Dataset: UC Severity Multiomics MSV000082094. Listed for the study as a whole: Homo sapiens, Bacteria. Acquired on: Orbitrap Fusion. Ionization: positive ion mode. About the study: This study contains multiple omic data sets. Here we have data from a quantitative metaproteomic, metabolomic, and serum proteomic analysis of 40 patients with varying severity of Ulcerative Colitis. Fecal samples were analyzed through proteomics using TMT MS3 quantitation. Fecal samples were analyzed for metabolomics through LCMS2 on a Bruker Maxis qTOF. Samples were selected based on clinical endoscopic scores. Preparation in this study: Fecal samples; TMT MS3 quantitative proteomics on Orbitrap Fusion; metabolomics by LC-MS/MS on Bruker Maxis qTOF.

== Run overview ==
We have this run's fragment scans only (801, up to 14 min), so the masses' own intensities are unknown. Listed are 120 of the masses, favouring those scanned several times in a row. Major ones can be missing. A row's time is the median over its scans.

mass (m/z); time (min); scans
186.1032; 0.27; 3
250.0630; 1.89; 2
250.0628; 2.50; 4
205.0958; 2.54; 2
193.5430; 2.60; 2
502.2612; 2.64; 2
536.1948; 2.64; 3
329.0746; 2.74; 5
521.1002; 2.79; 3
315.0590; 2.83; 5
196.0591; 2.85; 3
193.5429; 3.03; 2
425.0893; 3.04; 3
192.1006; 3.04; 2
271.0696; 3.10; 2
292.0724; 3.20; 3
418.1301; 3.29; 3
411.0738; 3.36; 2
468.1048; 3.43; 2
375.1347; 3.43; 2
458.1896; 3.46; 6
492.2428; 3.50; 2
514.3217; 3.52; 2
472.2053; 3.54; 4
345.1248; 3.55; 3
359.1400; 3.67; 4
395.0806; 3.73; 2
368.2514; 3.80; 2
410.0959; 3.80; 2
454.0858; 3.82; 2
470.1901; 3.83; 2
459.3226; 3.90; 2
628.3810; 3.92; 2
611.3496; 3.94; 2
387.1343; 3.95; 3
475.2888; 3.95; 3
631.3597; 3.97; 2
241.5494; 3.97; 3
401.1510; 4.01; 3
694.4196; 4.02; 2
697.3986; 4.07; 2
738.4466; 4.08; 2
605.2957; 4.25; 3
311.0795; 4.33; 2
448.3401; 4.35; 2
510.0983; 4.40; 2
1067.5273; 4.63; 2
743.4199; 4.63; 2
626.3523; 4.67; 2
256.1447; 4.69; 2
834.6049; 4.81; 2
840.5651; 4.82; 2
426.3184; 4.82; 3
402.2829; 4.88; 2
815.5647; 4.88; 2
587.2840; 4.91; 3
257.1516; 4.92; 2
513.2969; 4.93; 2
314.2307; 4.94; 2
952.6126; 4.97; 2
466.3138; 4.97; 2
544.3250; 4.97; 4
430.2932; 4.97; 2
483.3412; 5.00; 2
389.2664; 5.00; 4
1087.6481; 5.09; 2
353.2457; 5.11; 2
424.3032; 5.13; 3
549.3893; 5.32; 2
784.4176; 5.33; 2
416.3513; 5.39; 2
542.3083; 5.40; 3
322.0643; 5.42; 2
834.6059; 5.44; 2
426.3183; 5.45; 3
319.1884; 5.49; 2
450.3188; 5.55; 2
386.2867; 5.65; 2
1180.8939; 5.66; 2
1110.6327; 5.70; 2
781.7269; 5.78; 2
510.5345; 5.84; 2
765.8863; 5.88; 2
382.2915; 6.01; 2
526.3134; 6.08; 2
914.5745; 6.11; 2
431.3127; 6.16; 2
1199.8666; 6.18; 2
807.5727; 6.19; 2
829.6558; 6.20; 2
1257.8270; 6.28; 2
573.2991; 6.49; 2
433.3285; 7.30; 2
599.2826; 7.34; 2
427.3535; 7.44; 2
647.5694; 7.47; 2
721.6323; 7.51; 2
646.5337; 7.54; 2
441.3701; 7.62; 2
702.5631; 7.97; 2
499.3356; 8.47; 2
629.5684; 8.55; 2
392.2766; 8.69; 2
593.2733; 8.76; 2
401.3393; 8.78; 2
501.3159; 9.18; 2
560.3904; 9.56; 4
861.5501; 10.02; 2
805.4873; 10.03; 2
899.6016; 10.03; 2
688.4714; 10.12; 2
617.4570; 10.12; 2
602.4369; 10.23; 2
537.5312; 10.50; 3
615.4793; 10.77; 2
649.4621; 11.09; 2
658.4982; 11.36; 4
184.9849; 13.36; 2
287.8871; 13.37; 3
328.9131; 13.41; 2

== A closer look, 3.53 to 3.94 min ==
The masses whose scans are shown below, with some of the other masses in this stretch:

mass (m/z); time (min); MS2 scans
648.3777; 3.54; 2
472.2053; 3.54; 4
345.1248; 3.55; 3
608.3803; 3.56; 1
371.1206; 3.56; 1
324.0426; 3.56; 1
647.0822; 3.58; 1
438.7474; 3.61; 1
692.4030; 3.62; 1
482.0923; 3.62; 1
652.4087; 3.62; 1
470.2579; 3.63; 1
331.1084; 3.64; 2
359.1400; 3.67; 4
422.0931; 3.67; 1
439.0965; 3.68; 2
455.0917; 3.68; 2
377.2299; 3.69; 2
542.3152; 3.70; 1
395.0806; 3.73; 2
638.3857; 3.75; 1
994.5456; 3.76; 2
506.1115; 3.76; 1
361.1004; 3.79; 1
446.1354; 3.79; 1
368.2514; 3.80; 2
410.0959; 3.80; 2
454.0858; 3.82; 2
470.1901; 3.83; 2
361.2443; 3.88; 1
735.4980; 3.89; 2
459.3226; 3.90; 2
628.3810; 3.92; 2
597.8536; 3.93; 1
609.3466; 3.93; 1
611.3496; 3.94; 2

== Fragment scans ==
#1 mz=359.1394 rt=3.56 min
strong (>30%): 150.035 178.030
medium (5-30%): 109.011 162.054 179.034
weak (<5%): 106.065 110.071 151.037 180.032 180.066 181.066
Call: C19H23N2O3S+; most likely C19H22N2O3S as [M+H]+. No structure assigned. Class: Benzothiazepines.
Peak assignments: 109.011 C6H5S+ | 150.035 C8H8NS+ | 162.054 C9H8NO2+ (loss of C10H15NOS) | 178.030 C9H8NOS+ (loss of C10H15NO2)
Structure candidates for C19H22N2O3S [M+H]+, most likely first: 0.50 Deacetyl-O-demethyldiltiazem, CN(C)CCN1C(=O)C(O)C(c2ccc(O)cc2)Sc2ccccc21 | 0.10 CNCCN1C(=O)C(O)C(c2ccc(OC)cc2)Sc2ccccc21 | 0.40 something else

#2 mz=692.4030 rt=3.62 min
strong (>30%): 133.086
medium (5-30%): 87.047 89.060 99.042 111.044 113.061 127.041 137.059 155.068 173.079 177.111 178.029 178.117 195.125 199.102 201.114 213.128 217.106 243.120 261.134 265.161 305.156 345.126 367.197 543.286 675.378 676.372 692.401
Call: C30H62NO16+; most likely C30H58O16 as [M+NH4]+. No structure assigned. This scan alone may not settle the call.
Peak assignments: 89.060 C4H9O2+ | 99.042 C5H7O2+ | 111.044 C6H7O2+ | 113.061 C6H9O2+ | 133.086 C6H13O3+ | 137.059 C8H9O2+ | 173.079 C8H13O4+ | 177.111 C8H17O4+ | 213.128 C15H17O+ | 217.106 C10H17O5+ | 243.120 C12H19O5+ | 261.134 C12H21O6+ | 265.161 C12H25O6+ | 305.156 C14H25O7+ | 675.378 C30H59O16+ (loss of NH3) | 676.372 C29H58NO16+ (loss of CH4) | 692.401 C30H62NO16+ precursor
Structure candidates for C30H58O16 [M+NH4]+, most likely first: 0.07 OCCOCCOCCOCCOCCOCCOC1COC2C(OCCOCCOCCOCCOCCOCCO)COC12 (in silico) | 0.03 O=C(O)CCCCC(=O)OCCOCCOCCOCCOCCOCCOCCOCCOCCOCCOCCOCCO | 0.03 O=C(CCCCC(=O)OCCOCCOCCOCCOCCOCCO)OCCOCCOCCOCCOCCOCCO (in silico) | 0.87 something else

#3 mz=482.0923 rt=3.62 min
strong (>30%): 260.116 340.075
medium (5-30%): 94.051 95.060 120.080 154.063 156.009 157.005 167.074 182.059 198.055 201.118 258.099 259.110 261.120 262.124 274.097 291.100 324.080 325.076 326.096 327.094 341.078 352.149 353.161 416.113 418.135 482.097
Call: Ion formula C22H20N5O4S2+; adduct and structure open.

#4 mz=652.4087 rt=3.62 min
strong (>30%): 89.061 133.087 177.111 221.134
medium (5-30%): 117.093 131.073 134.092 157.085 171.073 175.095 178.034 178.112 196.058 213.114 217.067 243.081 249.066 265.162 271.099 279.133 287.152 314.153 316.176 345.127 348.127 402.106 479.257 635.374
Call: [M+NH4]+ of C28H58O15, probably HO-PEG14-OH, OCCOCCOCCOCCOCCOCCOCCOCCOCCOCCOCCOCCOCCOCCO. Class: Organooxygen compounds.
Peak assignments: 133.087 C6H13O3+ | 157.085 C8H13O3+ | 175.095 C8H15O4+ | 177.111 C8H17O4+ | 178.034 C5H8NO6+ | 243.081 C18H11O+ | 265.162 C12H25O6+ | 314.153 C22H20NO+ | 316.176 C15H26NO6+ | 348.127 C14H22NO9+
Structure candidates for C28H58O15 [M+NH4]+, most likely first: 0.85 HO-PEG14-OH, OCCOCCOCCOCCOCCOCCOCCOCCOCCOCCOCCOCCOCCOCCO | 0.15 something else

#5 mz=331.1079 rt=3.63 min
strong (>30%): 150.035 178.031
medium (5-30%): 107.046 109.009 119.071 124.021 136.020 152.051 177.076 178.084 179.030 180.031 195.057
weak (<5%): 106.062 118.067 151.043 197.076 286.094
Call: [M+H]+ of C17H18N2O3S; best candidate, uncertain: NCCN1C(=O)C(O)C(c2ccc(O)cc2)Sc2ccccc21. Class: Benzothiazepines.
Peak assignments: 109.009 C6H5S+ | 118.067 C5H12NS+ | 119.071 C5H11O3+ | 124.021 C6H6NS+ | 136.020 C7H6NS+ (loss of C10H13NO3) | 150.035 C8H8NS+ (loss of C9H11NO3) | 152.051 C8H10NS+ (loss of C9H9NO3) | 178.031 C9H8NOS+ (loss of C8H11NO2) | 178.084 C10H12NO2+ (loss of C7H7NOS) | 195.057 C9H11N2OS+ (loss of C8H8O2)
Structure candidates for C17H18N2O3S [M+H]+, most likely first: 0.69 NCCN1C(=O)C(O)C(c2ccc(O)cc2)Sc2ccccc21 | 0.31 something else

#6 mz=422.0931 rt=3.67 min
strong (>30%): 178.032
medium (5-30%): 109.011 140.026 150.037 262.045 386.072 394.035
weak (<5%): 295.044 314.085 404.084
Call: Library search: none. No formula scored well.

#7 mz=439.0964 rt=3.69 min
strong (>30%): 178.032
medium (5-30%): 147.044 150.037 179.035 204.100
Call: C19H23N2O6S2+; most likely C19H22N2O6S2 as [M+H]+. No structure assigned. Class: Benzothiazepines.
Peak assignments: 147.044 C9H7O2+ | 150.037 C8H8NS+ | 178.032 C9H8NOS+ | 204.100 C12H14NO2+
Structure candidates for C19H22N2O6S2 [M+H]+, most likely first: 0.18 CN(C)CCN1C(=O)C(OS(=O)(=O)O)C(c2ccc(O)cc2)Sc2ccccc21 (in silico) | 0.03 CN(C)CCN1C(=O)C(O)C(c2ccc(OS(=O)(=O)O)cc2)Sc2ccccc21 (in silico) | 0.79 something else

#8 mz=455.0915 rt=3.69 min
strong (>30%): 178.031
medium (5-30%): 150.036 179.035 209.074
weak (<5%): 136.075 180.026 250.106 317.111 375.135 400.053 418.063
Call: C19H23N2O7S2+; most likely C19H22N2O7S2 as [M+H]+. No structure assigned.
Peak assignments: 136.075 C8H10NO+ | 150.036 C8H8NS+ | 178.031 C9H8NOS+ | 250.106 C13H16NO4+

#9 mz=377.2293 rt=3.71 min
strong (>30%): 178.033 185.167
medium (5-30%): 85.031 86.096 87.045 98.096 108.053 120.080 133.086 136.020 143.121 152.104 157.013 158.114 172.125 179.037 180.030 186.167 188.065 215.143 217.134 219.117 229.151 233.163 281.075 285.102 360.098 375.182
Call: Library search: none. No formula scored well. Low-mass fragments fit 120.080 C8H10N+, 98.096 C6H12N+, 86.096 C5H12N+. Commonly read as 120.080 (phenylalanine immonium), 86.096 (leucine or isoleucine immonium), though other structures fit.

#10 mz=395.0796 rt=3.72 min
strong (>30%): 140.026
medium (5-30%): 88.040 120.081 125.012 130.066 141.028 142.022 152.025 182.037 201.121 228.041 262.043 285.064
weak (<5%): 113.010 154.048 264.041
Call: C18H20ClN2O4S+; most likely C18H19ClN2O4S as [M+H]+. No structure assigned.
Peak assignments: 88.040 C3H6NO2+ | 120.081 C8H10N+ | 130.066 C9H8N+ | 140.026 C7H7ClN+ | 152.025 C8H7ClN+ | 154.048 C7H8NO3+ | 182.037 C9H9ClNO+ | 228.041 C10H11ClNO3+ (loss of C8H9NOS)
Structure candidates for C18H19ClN2O4S [M+H]+, most likely first: 0.20 O=C(O)C(CO)NC(=O)C(c1ccccc1Cl)N1CCc2sccc2C1 (in silico) | 0.80 something else

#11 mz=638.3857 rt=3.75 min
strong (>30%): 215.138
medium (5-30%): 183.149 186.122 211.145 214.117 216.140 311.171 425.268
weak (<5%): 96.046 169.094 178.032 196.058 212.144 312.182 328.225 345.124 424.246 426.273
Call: C30H52N7O8+; most likely C30H51N7O8 as [M+H]+. No structure assigned. Class: Polypeptides.
Peak assignments: 183.149 C10H19N2O+ | 211.145 C11H19N2O2+ | 214.117 C9H16N3O3+ | 215.138 C10H19N2O3+

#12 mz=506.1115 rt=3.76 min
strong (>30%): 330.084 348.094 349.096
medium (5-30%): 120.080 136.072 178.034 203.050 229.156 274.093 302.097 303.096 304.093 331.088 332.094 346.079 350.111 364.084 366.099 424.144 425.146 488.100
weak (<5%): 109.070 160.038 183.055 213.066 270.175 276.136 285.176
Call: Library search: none. No formula scored well. Losses from the precursor: C6H8O6 to 330.084. Low-mass fragments fit 120.080 C8H10N+.

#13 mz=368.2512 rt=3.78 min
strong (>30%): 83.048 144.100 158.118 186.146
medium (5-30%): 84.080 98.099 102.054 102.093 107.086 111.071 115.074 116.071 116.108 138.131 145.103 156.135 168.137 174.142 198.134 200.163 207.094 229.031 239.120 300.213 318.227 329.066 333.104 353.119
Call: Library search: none. No formula scored well. Low-mass fragments fit 158.118 C8H16NO2+, 116.108 C6H14NO+, 116.071 C5H10NO2+, 107.086 C8H11+, 102.054 C4H8NO2+, 84.080 C5H10N+.

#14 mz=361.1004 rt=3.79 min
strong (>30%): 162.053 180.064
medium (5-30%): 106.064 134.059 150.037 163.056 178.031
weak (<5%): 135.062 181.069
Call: C17H17N2O7+; most likely C17H16N2O7 as [M+H]+. No structure assigned.
Peak assignments: 106.064 C7H8N+ | 134.059 C8H8NO+ | 162.053 C9H8NO2+ (loss of C8H9NO5) | 180.064 C9H10NO3+ (loss of C8H7NO4)

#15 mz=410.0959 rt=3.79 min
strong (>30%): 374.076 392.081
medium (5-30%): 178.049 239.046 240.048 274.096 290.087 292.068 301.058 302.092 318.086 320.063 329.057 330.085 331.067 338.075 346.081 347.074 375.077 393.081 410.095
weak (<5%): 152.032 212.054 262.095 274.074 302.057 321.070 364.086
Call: C20H16N3O7+; most likely C20H15N3O7 as [M+H]+. No structure assigned.
Peak assignments: 152.032 C7H6NO3+ | 178.049 C9H8NO3+ | 240.048 C10H10NO6+ (loss of C10H6N2O) | 262.095 C16H12N3O+ (loss of C4H4O6) | 274.096 C17H12N3O+ (loss of C3H4O6) | 292.068 C16H10N3O3+ (loss of C4H6O4) | 302.092 C18H12N3O2+ (loss of C2H4O5) | 318.086 C18H12N3O3+ (loss of C2H4O4) | 320.063 C17H10N3O4+ (loss of C3H6O3) | 321.070 C14H13N2O7+ (loss of C6H3N) | 330.085 C19H12N3O3+ (loss of CH4O4) | 338.075 C17H12N3O5+ (loss of C3H4O2) | 346.081 C19H12N3O4+ (loss of CH2O2 + H2O) | 374.076 C20H12N3O5+ (loss of 2 H2O) | 410.095 C20H16N3O7+ precursor

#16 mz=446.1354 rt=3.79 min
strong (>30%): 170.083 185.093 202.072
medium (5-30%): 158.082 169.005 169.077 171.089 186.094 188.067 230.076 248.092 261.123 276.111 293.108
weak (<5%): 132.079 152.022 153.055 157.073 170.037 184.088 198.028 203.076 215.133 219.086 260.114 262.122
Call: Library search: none. Formula candidates: C21H24N3O6S+, score 0.27.

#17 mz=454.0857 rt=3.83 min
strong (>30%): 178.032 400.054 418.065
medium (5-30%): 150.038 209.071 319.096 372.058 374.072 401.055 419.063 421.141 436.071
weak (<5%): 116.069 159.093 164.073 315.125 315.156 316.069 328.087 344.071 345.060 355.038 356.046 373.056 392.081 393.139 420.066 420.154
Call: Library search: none. No formula scored well. Losses from the precursor: 2 H2O to 418.065, 3 H2O to 400.054.

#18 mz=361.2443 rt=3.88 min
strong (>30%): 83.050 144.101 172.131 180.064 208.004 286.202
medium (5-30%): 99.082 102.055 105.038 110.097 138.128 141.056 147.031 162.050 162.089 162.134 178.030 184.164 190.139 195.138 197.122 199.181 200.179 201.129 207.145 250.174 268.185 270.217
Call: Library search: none. No formula scored well. Low-mass fragments fit 138.128 C9H16N+, 110.097 C7H12N+, 102.055 C4H8NO2+.

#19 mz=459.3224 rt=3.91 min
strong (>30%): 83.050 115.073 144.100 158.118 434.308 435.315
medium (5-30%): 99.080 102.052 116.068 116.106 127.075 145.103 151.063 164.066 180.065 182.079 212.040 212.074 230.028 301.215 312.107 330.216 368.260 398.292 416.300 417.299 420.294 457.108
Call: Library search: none. No formula scored well. Low-mass fragments fit 158.118 C8H16NO2+, 83.050 C5H7O+.

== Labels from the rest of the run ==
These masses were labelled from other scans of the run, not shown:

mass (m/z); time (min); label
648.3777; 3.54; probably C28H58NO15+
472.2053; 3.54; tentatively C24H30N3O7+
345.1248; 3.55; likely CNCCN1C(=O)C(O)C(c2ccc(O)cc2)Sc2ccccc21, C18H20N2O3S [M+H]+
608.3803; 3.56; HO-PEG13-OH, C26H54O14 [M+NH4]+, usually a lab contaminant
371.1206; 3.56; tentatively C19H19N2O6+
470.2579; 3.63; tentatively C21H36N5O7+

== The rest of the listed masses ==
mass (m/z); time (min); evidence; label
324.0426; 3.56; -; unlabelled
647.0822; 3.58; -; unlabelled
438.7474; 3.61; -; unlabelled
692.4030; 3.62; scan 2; probably C30H58O16 [M+NH4]+
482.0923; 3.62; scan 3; probably C22H20N5O4S2+
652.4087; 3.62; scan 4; likely HO-PEG14-OH, C28H58O15 [M+NH4]+, usually a lab contaminant
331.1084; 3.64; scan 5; tentatively NCCN1C(=O)C(O)C(c2ccc(O)cc2)Sc2ccccc21, C17H18N2O3S [M+H]+
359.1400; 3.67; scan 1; probably C19H22N2O3S [M+H]+
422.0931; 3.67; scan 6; unlabelled
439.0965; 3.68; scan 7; probably C19H22N2O6S2 [M+H]+
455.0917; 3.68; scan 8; probably C19H22N2O7S2 [M+H]+
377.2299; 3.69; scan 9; unlabelled
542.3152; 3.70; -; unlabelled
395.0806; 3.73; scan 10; probably C18H19ClN2O4S [M+H]+
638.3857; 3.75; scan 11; probably C30H51N7O8 [M+H]+
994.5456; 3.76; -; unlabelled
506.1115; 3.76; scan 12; unlabelled
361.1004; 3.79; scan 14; probably C17H16N2O7 [M+H]+
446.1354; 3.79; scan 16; unlabelled
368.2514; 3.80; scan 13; unlabelled
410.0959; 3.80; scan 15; probably C20H15N3O7 [M+H]+
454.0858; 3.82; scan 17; unlabelled
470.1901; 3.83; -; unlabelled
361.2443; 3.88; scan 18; unlabelled
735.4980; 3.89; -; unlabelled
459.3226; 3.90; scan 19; unlabelled
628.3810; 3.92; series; probably an ethoxylated polymer, one of a series 44.026 Da apart in neutral mass
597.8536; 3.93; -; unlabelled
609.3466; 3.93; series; probably an ethoxylated polymer, one of a series 44.026 Da apart in neutral mass
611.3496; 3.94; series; probably an ethoxylated polymer, one of a series 44.026 Da apart in neutral mass